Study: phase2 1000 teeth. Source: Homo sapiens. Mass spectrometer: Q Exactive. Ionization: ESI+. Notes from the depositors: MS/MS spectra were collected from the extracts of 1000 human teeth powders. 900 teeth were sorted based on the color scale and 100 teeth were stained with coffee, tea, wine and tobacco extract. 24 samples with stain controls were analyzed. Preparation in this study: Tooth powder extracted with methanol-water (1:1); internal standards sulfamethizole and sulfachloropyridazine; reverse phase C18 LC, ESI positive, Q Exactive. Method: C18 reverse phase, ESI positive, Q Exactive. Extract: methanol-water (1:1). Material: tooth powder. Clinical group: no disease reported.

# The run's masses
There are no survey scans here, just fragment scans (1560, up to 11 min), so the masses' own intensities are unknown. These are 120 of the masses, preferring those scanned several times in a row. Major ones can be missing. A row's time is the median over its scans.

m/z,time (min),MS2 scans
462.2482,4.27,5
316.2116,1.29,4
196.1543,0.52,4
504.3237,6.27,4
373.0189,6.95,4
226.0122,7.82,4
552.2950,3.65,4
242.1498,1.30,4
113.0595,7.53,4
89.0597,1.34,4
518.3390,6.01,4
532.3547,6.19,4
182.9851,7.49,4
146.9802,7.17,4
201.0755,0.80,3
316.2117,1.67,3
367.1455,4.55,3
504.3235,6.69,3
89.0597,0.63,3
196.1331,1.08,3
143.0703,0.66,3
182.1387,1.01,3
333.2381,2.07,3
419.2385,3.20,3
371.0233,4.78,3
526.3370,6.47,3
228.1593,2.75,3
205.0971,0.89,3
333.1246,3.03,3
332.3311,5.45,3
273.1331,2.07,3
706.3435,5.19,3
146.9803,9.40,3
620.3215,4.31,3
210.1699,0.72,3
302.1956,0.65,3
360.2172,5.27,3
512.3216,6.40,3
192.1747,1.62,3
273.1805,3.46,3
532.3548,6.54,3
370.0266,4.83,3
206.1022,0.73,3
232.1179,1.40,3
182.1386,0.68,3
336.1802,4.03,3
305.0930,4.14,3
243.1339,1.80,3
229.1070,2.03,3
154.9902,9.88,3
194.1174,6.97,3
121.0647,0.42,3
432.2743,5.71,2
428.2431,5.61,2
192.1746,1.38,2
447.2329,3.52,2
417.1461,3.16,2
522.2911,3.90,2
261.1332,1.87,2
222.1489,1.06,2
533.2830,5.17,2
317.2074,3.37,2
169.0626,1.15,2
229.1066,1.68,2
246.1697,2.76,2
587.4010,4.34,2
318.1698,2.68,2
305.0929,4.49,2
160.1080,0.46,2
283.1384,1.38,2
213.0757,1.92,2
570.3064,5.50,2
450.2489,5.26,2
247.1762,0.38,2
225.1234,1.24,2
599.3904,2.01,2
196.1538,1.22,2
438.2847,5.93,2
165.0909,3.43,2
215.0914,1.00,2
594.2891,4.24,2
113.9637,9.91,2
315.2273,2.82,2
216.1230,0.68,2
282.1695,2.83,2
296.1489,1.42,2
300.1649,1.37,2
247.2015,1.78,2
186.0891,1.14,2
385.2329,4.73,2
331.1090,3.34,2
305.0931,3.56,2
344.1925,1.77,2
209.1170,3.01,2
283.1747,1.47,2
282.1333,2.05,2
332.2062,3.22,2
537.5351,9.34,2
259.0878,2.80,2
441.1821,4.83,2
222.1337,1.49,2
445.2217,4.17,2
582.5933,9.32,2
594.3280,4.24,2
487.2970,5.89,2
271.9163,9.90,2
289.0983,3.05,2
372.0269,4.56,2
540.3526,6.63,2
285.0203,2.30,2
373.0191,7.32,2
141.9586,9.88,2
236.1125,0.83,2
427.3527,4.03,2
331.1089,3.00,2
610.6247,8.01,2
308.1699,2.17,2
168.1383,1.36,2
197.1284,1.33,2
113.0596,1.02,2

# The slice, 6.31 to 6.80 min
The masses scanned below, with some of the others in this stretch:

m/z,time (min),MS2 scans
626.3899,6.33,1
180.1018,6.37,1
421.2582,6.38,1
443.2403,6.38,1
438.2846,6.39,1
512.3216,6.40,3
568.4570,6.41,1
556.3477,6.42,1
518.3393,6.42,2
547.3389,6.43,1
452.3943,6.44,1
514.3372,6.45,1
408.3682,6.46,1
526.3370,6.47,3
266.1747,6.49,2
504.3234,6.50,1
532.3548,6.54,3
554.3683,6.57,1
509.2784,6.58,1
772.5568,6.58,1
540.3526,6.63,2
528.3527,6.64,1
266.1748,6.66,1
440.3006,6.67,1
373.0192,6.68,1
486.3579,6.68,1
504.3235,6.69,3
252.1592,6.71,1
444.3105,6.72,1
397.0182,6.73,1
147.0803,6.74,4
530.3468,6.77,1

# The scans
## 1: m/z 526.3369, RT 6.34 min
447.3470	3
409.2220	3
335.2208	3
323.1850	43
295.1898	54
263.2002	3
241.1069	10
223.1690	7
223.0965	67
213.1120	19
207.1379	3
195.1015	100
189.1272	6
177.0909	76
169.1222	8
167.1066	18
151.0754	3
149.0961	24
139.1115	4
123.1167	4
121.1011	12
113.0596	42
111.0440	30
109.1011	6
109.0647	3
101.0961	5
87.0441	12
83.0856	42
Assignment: Composition C28H48NO8+; not identified further. Likely class: Carboxylic acids and derivatives.
Annotated peaks:
  83.0856: C6H11+
  87.0441: C4H7O2+
  101.0961: C6H13O+
  109.1011: C8H13+
  111.0440: C6H7O2+
  113.0596: C6H9O2+
  121.1011: C9H13+
  149.0961: C10H13O+
  167.1066: C10H15O2+
  169.1222: C10H17O2+
  177.0909: C11H13O2+
  189.1272: C13H17O+
  195.1015: C11H15O3+
  213.1120: C11H17O4+
  223.0965: C12H15O4+
  223.1690: C14H23O2+
  241.1069: C12H17O5+
  295.1898: C17H27O4+
  323.1850: C18H27O5+

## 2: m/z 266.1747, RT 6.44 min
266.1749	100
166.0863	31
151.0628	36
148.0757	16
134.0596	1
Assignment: C15H24NO3+; most likely C15H23NO3 as [M+H]+. No structure assigned. Likely class: Benzene and substituted derivatives.
Chance of each structure for C15H23NO3 [M+H]+:
  46% 2-butoxyethyl 4-(dimethylamino)benzoate, CCCCOCCOC(=O)c1ccc(N(C)C)cc1
  23% 6-hydroxyhexyl 4-(dimethylamino)benzoate, CN(C)c1ccc(C(=O)OCCCCCCO)cc1
  31% other
Annotated peaks:
  148.0757: C9H10NO+
  151.0628: C8H9NO2+•
  166.0863: C9H12NO2+
  266.1749: precursor

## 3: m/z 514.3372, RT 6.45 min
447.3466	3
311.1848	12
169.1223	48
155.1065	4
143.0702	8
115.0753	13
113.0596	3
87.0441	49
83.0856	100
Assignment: Tentative composition C27H48NO8+.
Annotated peaks:
  83.0856: C6H11+
  87.0441: C4H7O2+
  115.0753: C6H11O2+
  143.0702: C7H11O3+
  169.1223: C10H17O2+
  311.1848: C17H27O5+

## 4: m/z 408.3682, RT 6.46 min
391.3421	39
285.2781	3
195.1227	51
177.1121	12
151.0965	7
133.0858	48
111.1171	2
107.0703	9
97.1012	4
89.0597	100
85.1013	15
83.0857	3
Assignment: Tentatively 2-[2-[2-(2-tetradecoxyethoxy)ethoxy]ethoxy]ethanol, CCCCCCCCCCCCCCOCCOCCOCCOCCO or a related isomer (C22H46O5, [M+NH4]+). Likely class: Organooxygen compounds.
Annotated peaks:
  85.1013: C6H13+
  107.0703: C4H11O3+
  151.0965: C6H15O4+
  195.1227: C8H19O5+
  391.3421: C22H47O5+

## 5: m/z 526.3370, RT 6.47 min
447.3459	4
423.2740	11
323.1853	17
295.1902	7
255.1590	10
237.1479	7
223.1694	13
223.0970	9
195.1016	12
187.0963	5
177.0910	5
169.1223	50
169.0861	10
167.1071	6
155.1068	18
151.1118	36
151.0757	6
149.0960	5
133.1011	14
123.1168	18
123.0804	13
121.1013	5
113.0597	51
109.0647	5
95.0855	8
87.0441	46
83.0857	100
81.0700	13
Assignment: Composition C28H48NO8+; not identified further.
Annotated peaks:
  81.0700: C6H9+
  83.0857: C6H11+
  87.0441: C4H7O2+
  95.0855: C7H11+
  109.0647: C7H9O+
  113.0597: C6H9O2+
  121.1013: C9H13+
  123.0804: C8H11O+
  123.1168: C9H15+
  133.1011: C10H13+
  149.0960: C10H13O+
  151.0757: C9H11O2+
  151.1118: C10H15O+
  155.1068: C9H15O2+
  167.1071: C10H15O2+
  169.0861: C9H13O3+
  169.1223: C10H17O2+
  177.0910: C11H13O2+
  187.0963: C9H15O4+
  195.1016: C11H15O3+
  223.0970: C12H15O4+
  223.1694: C14H23O2+
  237.1479: C14H21O3+
  255.1590: C14H23O4+
  295.1902: C17H27O4+
  323.1853: C18H27O5+
  423.2740: C24H39O6+

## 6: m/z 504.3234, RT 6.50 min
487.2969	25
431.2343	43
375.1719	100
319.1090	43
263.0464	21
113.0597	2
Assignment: [M+NH4]+ of C29H43O4P; best candidate, uncertain: CC(C)(C)c1cc2c(c(C(C)(C)C)c1)OP(=O)(O)Oc1c(cc(C(C)(C)C)cc1C(C)(C)C)C2.
Chance of each structure for C29H43O4P [M+NH4]+:
  63% CC(C)(C)c1cc2c(c(C(C)(C)C)c1)OP(=O)(O)Oc1c(cc(C(C)(C)C)cc1C(C)(C)C)C2
  37% other
Annotated peaks:
  263.0464: C13H12O4P+
  319.1090: C17H20O4P+
  375.1719: C21H28O4P+
  431.2343: C25H36O4P+
  487.2969: C29H44O4P+

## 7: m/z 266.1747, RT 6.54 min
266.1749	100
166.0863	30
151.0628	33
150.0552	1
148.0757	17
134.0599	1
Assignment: C15H24NO3+; most likely C15H23NO3 as [M+H]+. No structure assigned. Likely class: Benzene and substituted derivatives.
Chance of each structure for C15H23NO3 [M+H]+:
  46% 2-butoxyethyl 4-(dimethylamino)benzoate, CCCCOCCOC(=O)c1ccc(N(C)C)cc1
  23% 6-hydroxyhexyl 4-(dimethylamino)benzoate, CN(C)c1ccc(C(=O)OCCCCCCO)cc1
  31% other
Annotated peaks:
  148.0757: C9H10NO+
  151.0628: C8H9NO2+•
  166.0863: C9H12NO2+
  266.1749: precursor

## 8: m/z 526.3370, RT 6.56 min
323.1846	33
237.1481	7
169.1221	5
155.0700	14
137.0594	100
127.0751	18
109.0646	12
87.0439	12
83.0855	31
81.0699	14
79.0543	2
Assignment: C28H48NO8+; most likely C28H44O8 as [M+NH4]+. No structure assigned.
Annotated peaks:
  81.0699: C6H9+
  83.0855: C6H11+
  87.0439: C4H7O2+
  109.0646: C7H9O+
  127.0751: C7H11O2+
  137.0594: C8H9O2+
  155.0700: C8H11O3+
  169.1221: C10H17O2+
  237.1481: C14H21O3+
  323.1846: C18H27O5+

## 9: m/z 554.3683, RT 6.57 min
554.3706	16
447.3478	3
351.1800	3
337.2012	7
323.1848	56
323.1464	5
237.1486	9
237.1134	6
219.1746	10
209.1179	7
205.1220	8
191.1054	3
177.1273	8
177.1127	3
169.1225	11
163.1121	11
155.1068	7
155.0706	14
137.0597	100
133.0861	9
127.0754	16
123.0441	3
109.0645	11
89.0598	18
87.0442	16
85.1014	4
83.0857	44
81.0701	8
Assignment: Tentative composition C30H52NO8+.
Annotated peaks:
  81.0701: C6H9+
  83.0857: C6H11+
  87.0442: C4H7O2+
  109.0645: C7H9O+
  127.0754: C7H11O2+
  137.0597: C8H9O2+
  155.0706: C8H11O3+
  155.1068: C9H15O2+
  163.1121: C11H15O+
  169.1225: C10H17O2+
  177.1273: C12H17O+
  205.1220: C13H17O2+
  209.1179: C12H17O3+
  219.1746: C15H23O+
  237.1486: C14H21O3+
  323.1848: C18H27O5+
  337.2012: C19H29O5+
  554.3706: precursor

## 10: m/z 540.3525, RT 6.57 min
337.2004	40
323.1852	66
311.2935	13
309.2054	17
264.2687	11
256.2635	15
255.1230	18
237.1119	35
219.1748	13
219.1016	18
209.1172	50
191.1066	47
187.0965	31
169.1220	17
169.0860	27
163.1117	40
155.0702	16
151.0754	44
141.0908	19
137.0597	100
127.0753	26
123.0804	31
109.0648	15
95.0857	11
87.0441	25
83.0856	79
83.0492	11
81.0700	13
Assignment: Tentative composition C29H50NO8+.
Annotated peaks:
  81.0700: C6H9+
  83.0492: C5H7O+
  83.0856: C6H11+
  87.0441: C4H7O2+
  95.0857: C7H11+
  109.0648: C7H9O+
  123.0804: C8H11O+
  127.0753: C7H11O2+
  137.0597: C8H9O2+
  141.0908: C8H13O2+
  151.0754: C9H11O2+
  155.0702: C8H11O3+
  163.1117: C11H15O+
  169.0860: C9H13O3+
  169.1220: C10H17O2+
  187.0965: C9H15O4+
  191.1066: C12H15O2+
  209.1172: C12H17O3+
  219.1016: C13H15O3+
  219.1748: C15H23O+
  237.1119: C13H17O4+
  255.1230: C13H19O5+
  256.2635: C16H34NO+
  264.2687: C18H34N+
  309.2054: C18H29O4+
  311.2935: C20H39O2+
  323.1852: C18H27O5+
  337.2004: C19H29O5+

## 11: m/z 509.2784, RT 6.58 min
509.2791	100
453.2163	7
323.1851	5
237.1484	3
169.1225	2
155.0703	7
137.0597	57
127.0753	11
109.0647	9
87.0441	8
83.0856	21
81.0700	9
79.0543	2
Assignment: Elutes with scan 6, and together they fit one molecule, C29H43O4P, as [M+NH4]+ there and [M+Na]+ here. That would make the ion C29H43NaO4P+.

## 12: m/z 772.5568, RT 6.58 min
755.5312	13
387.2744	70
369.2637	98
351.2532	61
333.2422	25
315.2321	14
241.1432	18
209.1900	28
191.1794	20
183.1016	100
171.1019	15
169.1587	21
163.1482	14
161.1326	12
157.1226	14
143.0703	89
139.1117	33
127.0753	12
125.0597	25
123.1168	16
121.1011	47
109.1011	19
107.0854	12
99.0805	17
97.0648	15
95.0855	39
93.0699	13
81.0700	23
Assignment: Losses from the precursor: NH3 to 755.5312. Low-mass fragments fit 171.1019 C9H15O3+, 169.1587 C11H21O+, 163.1482 C12H19+, 161.1326 C12H17+, 157.1226 C9H17O2+, 143.0703 C7H11O3+, 139.1117 C9H15O+, 127.0753 C7H11O2+, 125.0597 C7H9O2+, 123.1168 C9H15+, 121.1011 C9H13+, 109.1011 C8H13+, 107.0854 C8H11+, 99.0805 C6H11O+, 97.0648 C6H9O+, 95.0855 C7H11+, 93.0699 C7H9+, 81.0700 C6H9+.

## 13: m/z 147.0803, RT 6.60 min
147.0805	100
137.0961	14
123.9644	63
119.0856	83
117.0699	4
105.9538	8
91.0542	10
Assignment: Composition C10H11O+; not identified further. Likely class: Benzene and substituted derivatives.
Annotated peaks:
  91.0542: C7H7+
  117.0699: C9H9+
  119.0856: C9H11+
  147.0805: precursor

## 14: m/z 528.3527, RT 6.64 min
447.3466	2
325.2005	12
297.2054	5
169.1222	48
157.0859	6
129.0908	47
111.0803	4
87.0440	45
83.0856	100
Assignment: Tentative composition C28H50NO8+.
Annotated peaks:
  83.0856: C6H11+
  87.0440: C4H7O2+
  111.0803: C7H11O+
  129.0908: C7H13O2+
  157.0859: C8H13O3+
  169.1222: C10H17O2+
  297.2054: C17H29O4+
  325.2005: C18H29O5+

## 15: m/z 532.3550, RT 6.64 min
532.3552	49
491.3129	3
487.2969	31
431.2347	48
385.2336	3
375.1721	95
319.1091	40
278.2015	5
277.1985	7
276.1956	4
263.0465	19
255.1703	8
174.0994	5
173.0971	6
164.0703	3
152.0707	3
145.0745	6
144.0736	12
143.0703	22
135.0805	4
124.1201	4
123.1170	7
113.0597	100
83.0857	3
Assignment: Tentative composition C31H48NO6+. The selected precursor is its M+2 isotope peak.

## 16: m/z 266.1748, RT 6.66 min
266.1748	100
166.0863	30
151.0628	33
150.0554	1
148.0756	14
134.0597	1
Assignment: C15H24NO3+; most likely C15H23NO3 as [M+H]+. No structure assigned. Likely class: Benzene and substituted derivatives.
Chance of each structure for C15H23NO3 [M+H]+:
  46% 2-butoxyethyl 4-(dimethylamino)benzoate, CCCCOCCOC(=O)c1ccc(N(C)C)cc1
  23% 6-hydroxyhexyl 4-(dimethylamino)benzoate, CN(C)c1ccc(C(=O)OCCCCCCO)cc1
  31% other
Annotated peaks:
  148.0756: C9H10NO+
  151.0628: C8H9NO2+•
  166.0863: C9H12NO2+
  266.1748: precursor

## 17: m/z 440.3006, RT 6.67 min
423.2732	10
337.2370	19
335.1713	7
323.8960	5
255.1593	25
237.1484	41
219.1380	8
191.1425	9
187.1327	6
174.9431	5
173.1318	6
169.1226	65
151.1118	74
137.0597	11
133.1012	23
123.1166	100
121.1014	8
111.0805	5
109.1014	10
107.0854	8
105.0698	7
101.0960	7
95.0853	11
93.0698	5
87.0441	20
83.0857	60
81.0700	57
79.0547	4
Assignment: Tentative composition C24H42NO6+.
Annotated peaks:
  79.0547: C6H7+
  81.0700: C6H9+
  83.0857: C6H11+
  87.0441: C4H7O2+
  93.0698: C7H9+
  95.0853: C7H11+
  101.0960: C6H13O+
  105.0698: C8H9+
  107.0854: C8H11+
  109.1014: C8H13+
  111.0805: C7H11O+
  121.1014: C9H13+
  123.1166: C9H15+
  133.1012: C10H13+
  137.0597: C8H9O2+
  151.1118: C10H15O+
  169.1226: C10H17O2+
  173.1318: C13H17+
  187.1327: C10H19O3+
  191.1425: C13H19O+
  219.1380: C14H19O2+
  237.1484: C14H21O3+
  255.1593: C14H23O4+
  337.2370: C20H33O4+
  423.2732: C24H39O6+

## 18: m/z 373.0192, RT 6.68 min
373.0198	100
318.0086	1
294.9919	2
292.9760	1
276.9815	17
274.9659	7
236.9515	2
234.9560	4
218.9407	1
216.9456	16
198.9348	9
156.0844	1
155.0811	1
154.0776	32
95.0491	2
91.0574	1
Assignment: Reads as inorganic or metal-containing ion.

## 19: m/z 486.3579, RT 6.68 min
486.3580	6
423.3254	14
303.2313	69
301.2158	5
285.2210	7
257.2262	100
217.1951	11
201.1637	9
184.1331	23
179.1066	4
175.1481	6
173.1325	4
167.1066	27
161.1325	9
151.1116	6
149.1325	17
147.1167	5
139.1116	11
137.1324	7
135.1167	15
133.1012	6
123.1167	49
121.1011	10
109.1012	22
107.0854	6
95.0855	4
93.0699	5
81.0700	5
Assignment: Composition C30H48NO4+; not identified further. Likely class: Prenol lipids.
Annotated peaks:
  81.0700: C6H9+
  93.0699: C7H9+
  107.0854: C8H11+
  109.1012: C8H13+
  121.1011: C9H13+
  123.1167: C9H15+
  133.1012: C10H13+
  135.1167: C10H15+
  137.1324: C10H17+
  139.1116: C9H15O+
  147.1167: C11H15+
  149.1325: C11H17+
  151.1116: C10H15O+
  161.1325: C12H17+
  167.1066: C10H15O2+
  173.1325: C13H17+
  175.1481: C13H19+
  184.1331: C10H18NO2+
  201.1637: C15H21+
  217.1951: C16H25+
  257.2262: C19H29+
  285.2210: C20H29O+
  301.2158: C20H29O2+
  303.2313: C20H31O2+
  423.3254: C29H43O2+
  486.3580: precursor

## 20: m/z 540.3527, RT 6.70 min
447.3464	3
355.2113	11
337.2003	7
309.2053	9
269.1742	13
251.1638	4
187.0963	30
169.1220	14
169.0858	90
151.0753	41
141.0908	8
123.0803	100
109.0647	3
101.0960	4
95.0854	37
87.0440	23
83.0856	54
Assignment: Composition C29H50NO8+; not identified further. Likely class: Carboxylic acids and derivatives.
Annotated peaks:
  83.0856: C6H11+
  87.0440: C4H7O2+
  95.0854: C7H11+
  123.0803: C8H11O+
  141.0908: C8H13O2+
  151.0753: C9H11O2+
  169.0858: C9H13O3+
  169.1220: C10H17O2+
  187.0963: C9H15O4+
  251.1638: C15H23O3+
  269.1742: C15H25O4+
  309.2053: C18H29O4+
  337.2003: C19H29O5+
  355.2113: C19H31O6+

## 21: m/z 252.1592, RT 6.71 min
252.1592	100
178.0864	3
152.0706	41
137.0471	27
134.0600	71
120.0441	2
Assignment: C14H22NO3+; most likely C14H21NO3 as [M+H]+. No structure assigned. Likely class: Benzene and substituted derivatives.
Chance of each structure for C14H21NO3 [M+H]+:
  27% 2-butoxyethyl 4-(methylamino)benzoate, CCCCOCCOC(=O)c1ccc(NC)cc1
  7% 2-(2-methylpropoxy)ethyl 4-(methylamino)benzoate, CNc1ccc(C(=O)OCCOCC(C)C)cc1
  4% 2-[(2-methylpropan-2-yl)oxy]ethyl 4-(methylamino)benzoate, CNc1ccc(C(=O)OCCOC(C)(C)C)cc1
  62% other
Annotated peaks:
  134.0600: C8H8NO+
  137.0471: C7H7NO2+•
  152.0706: C8H10NO2+
  178.0864: C10H12NO2+
  252.1592: precursor

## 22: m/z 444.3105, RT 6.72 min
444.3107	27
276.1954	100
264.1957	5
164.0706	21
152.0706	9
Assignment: Composition C27H42NO4+; not identified further.
Annotated peaks:
  152.0706: C8H10NO2+
  164.0706: C9H10NO2+
  264.1957: C16H26NO2+
  276.1954: C17H26NO2+
  444.3107: precursor

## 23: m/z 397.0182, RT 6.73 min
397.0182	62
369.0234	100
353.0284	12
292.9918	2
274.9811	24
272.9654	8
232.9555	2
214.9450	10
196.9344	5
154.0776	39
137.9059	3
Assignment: Losses from the precursor: CO to 369.0234, CO2 to 353.0284. Candidate ion formulas, none certain: C19H14BrN2O3+ 0.34.

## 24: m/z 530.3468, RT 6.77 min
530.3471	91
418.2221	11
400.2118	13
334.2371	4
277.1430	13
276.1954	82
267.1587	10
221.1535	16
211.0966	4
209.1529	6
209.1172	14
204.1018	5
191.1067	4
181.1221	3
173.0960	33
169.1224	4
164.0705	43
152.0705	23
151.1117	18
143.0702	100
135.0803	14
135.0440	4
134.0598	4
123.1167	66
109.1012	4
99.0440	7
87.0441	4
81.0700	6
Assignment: Composition C31H48NO6+; not identified further.
Annotated peaks:
  81.0700: C6H9+
  87.0441: C4H7O2+
  99.0440: C5H7O2+
  123.1167: C9H15+
  135.0440: C8H7O2+
  135.0803: C9H11O+
  143.0702: C7H11O3+
  151.1117: C10H15O+
  152.0705: C8H10NO2+
  164.0705: C9H10NO2+
  173.0960: C12H13O+
  204.1018: C12H14NO2+
  209.1172: C12H17O3+
  209.1529: C13H21O2+
  221.1535: C14H21O2+
  267.1587: C15H23O4+
  276.1954: C17H26NO2+
  277.1430: C16H21O4+
  400.2118: C23H30NO5+
  418.2221: C23H32NO6+
  530.3471: precursor

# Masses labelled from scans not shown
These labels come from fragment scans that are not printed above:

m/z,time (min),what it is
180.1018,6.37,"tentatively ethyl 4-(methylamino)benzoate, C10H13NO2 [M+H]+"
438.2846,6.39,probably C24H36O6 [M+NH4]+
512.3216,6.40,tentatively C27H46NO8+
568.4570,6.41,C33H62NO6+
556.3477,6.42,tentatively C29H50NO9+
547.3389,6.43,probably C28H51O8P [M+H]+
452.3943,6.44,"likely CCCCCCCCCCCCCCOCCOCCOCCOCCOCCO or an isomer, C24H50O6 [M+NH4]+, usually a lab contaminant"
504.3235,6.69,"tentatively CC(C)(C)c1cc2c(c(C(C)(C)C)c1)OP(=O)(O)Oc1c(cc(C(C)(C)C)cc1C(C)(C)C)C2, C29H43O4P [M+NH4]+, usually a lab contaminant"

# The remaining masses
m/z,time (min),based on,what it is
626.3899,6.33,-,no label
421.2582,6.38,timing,probably [M+H]+ of the molecule that gives 438.2846 (C24H36O6)
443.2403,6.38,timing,probably [M+Na]+ of the molecule that gives 438.2846 (C24H36O6)
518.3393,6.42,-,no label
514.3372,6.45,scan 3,tentatively C27H48NO8+
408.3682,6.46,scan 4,"tentatively 2-[2-[2-(2-tetradecoxyethoxy)ethoxy]ethoxy]ethanol or an isomer, C22H46O5 [M+NH4]+, usually a lab contaminant"
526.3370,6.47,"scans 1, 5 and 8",probably C28H44O8 [M+NH4]+
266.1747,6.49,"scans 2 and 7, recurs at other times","probably C15H23NO3 [M+H]+ (perhaps background, or a peak's tail)"
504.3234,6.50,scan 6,"tentatively CC(C)(C)c1cc2c(c(C(C)(C)C)c1)OP(=O)(O)Oc1c(cc(C(C)(C)C)cc1C(C)(C)C)C2, C29H43O4P [M+NH4]+, usually a lab contaminant"
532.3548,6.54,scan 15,perhaps an isotope peak of C31H48NO6+
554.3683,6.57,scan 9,tentatively C30H52NO8+
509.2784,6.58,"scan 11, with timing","probably [M+Na]+ of the molecule that gives 504.3234 (C29H43O4P), usually a lab contaminant"
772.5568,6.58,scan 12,no label
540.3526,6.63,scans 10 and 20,tentatively C29H50NO8+
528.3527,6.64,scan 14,tentatively C28H50NO8+
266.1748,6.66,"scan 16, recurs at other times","probably C15H23NO3 [M+H]+ (perhaps background, or a peak's tail)"
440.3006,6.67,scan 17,tentatively C24H42NO6+
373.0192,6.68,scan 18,probably an inorganic or metal-containing ion
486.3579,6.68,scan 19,C30H48NO4+
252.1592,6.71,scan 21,probably C14H21NO3 [M+H]+
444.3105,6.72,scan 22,C27H42NO4+
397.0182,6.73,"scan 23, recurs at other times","no label (perhaps background, or a peak's tail)"
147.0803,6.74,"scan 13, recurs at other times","C10H11O+ (perhaps background, or a peak's tail)"
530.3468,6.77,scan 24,C31H48NO6+

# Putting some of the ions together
- At 6.39 min, 3 masses probably come from one molecule, C24H36O6: 438.2846 [M+NH4]+, 421.2582 [M+H]+ and 443.2403 [M+Na]+.
- At 6.50 min, 2 masses probably come from one molecule, tentatively CC(C)(C)c1cc2c(c(C(C)(C)C)c1)OP(=O)(O)Oc1c(cc(C(C)(C)C)cc1C(C)(C)C)C2 (C29H43O4P), usually a lab contaminant: 504.3234 [M+NH4]+ and 509.2784 [M+Na]+.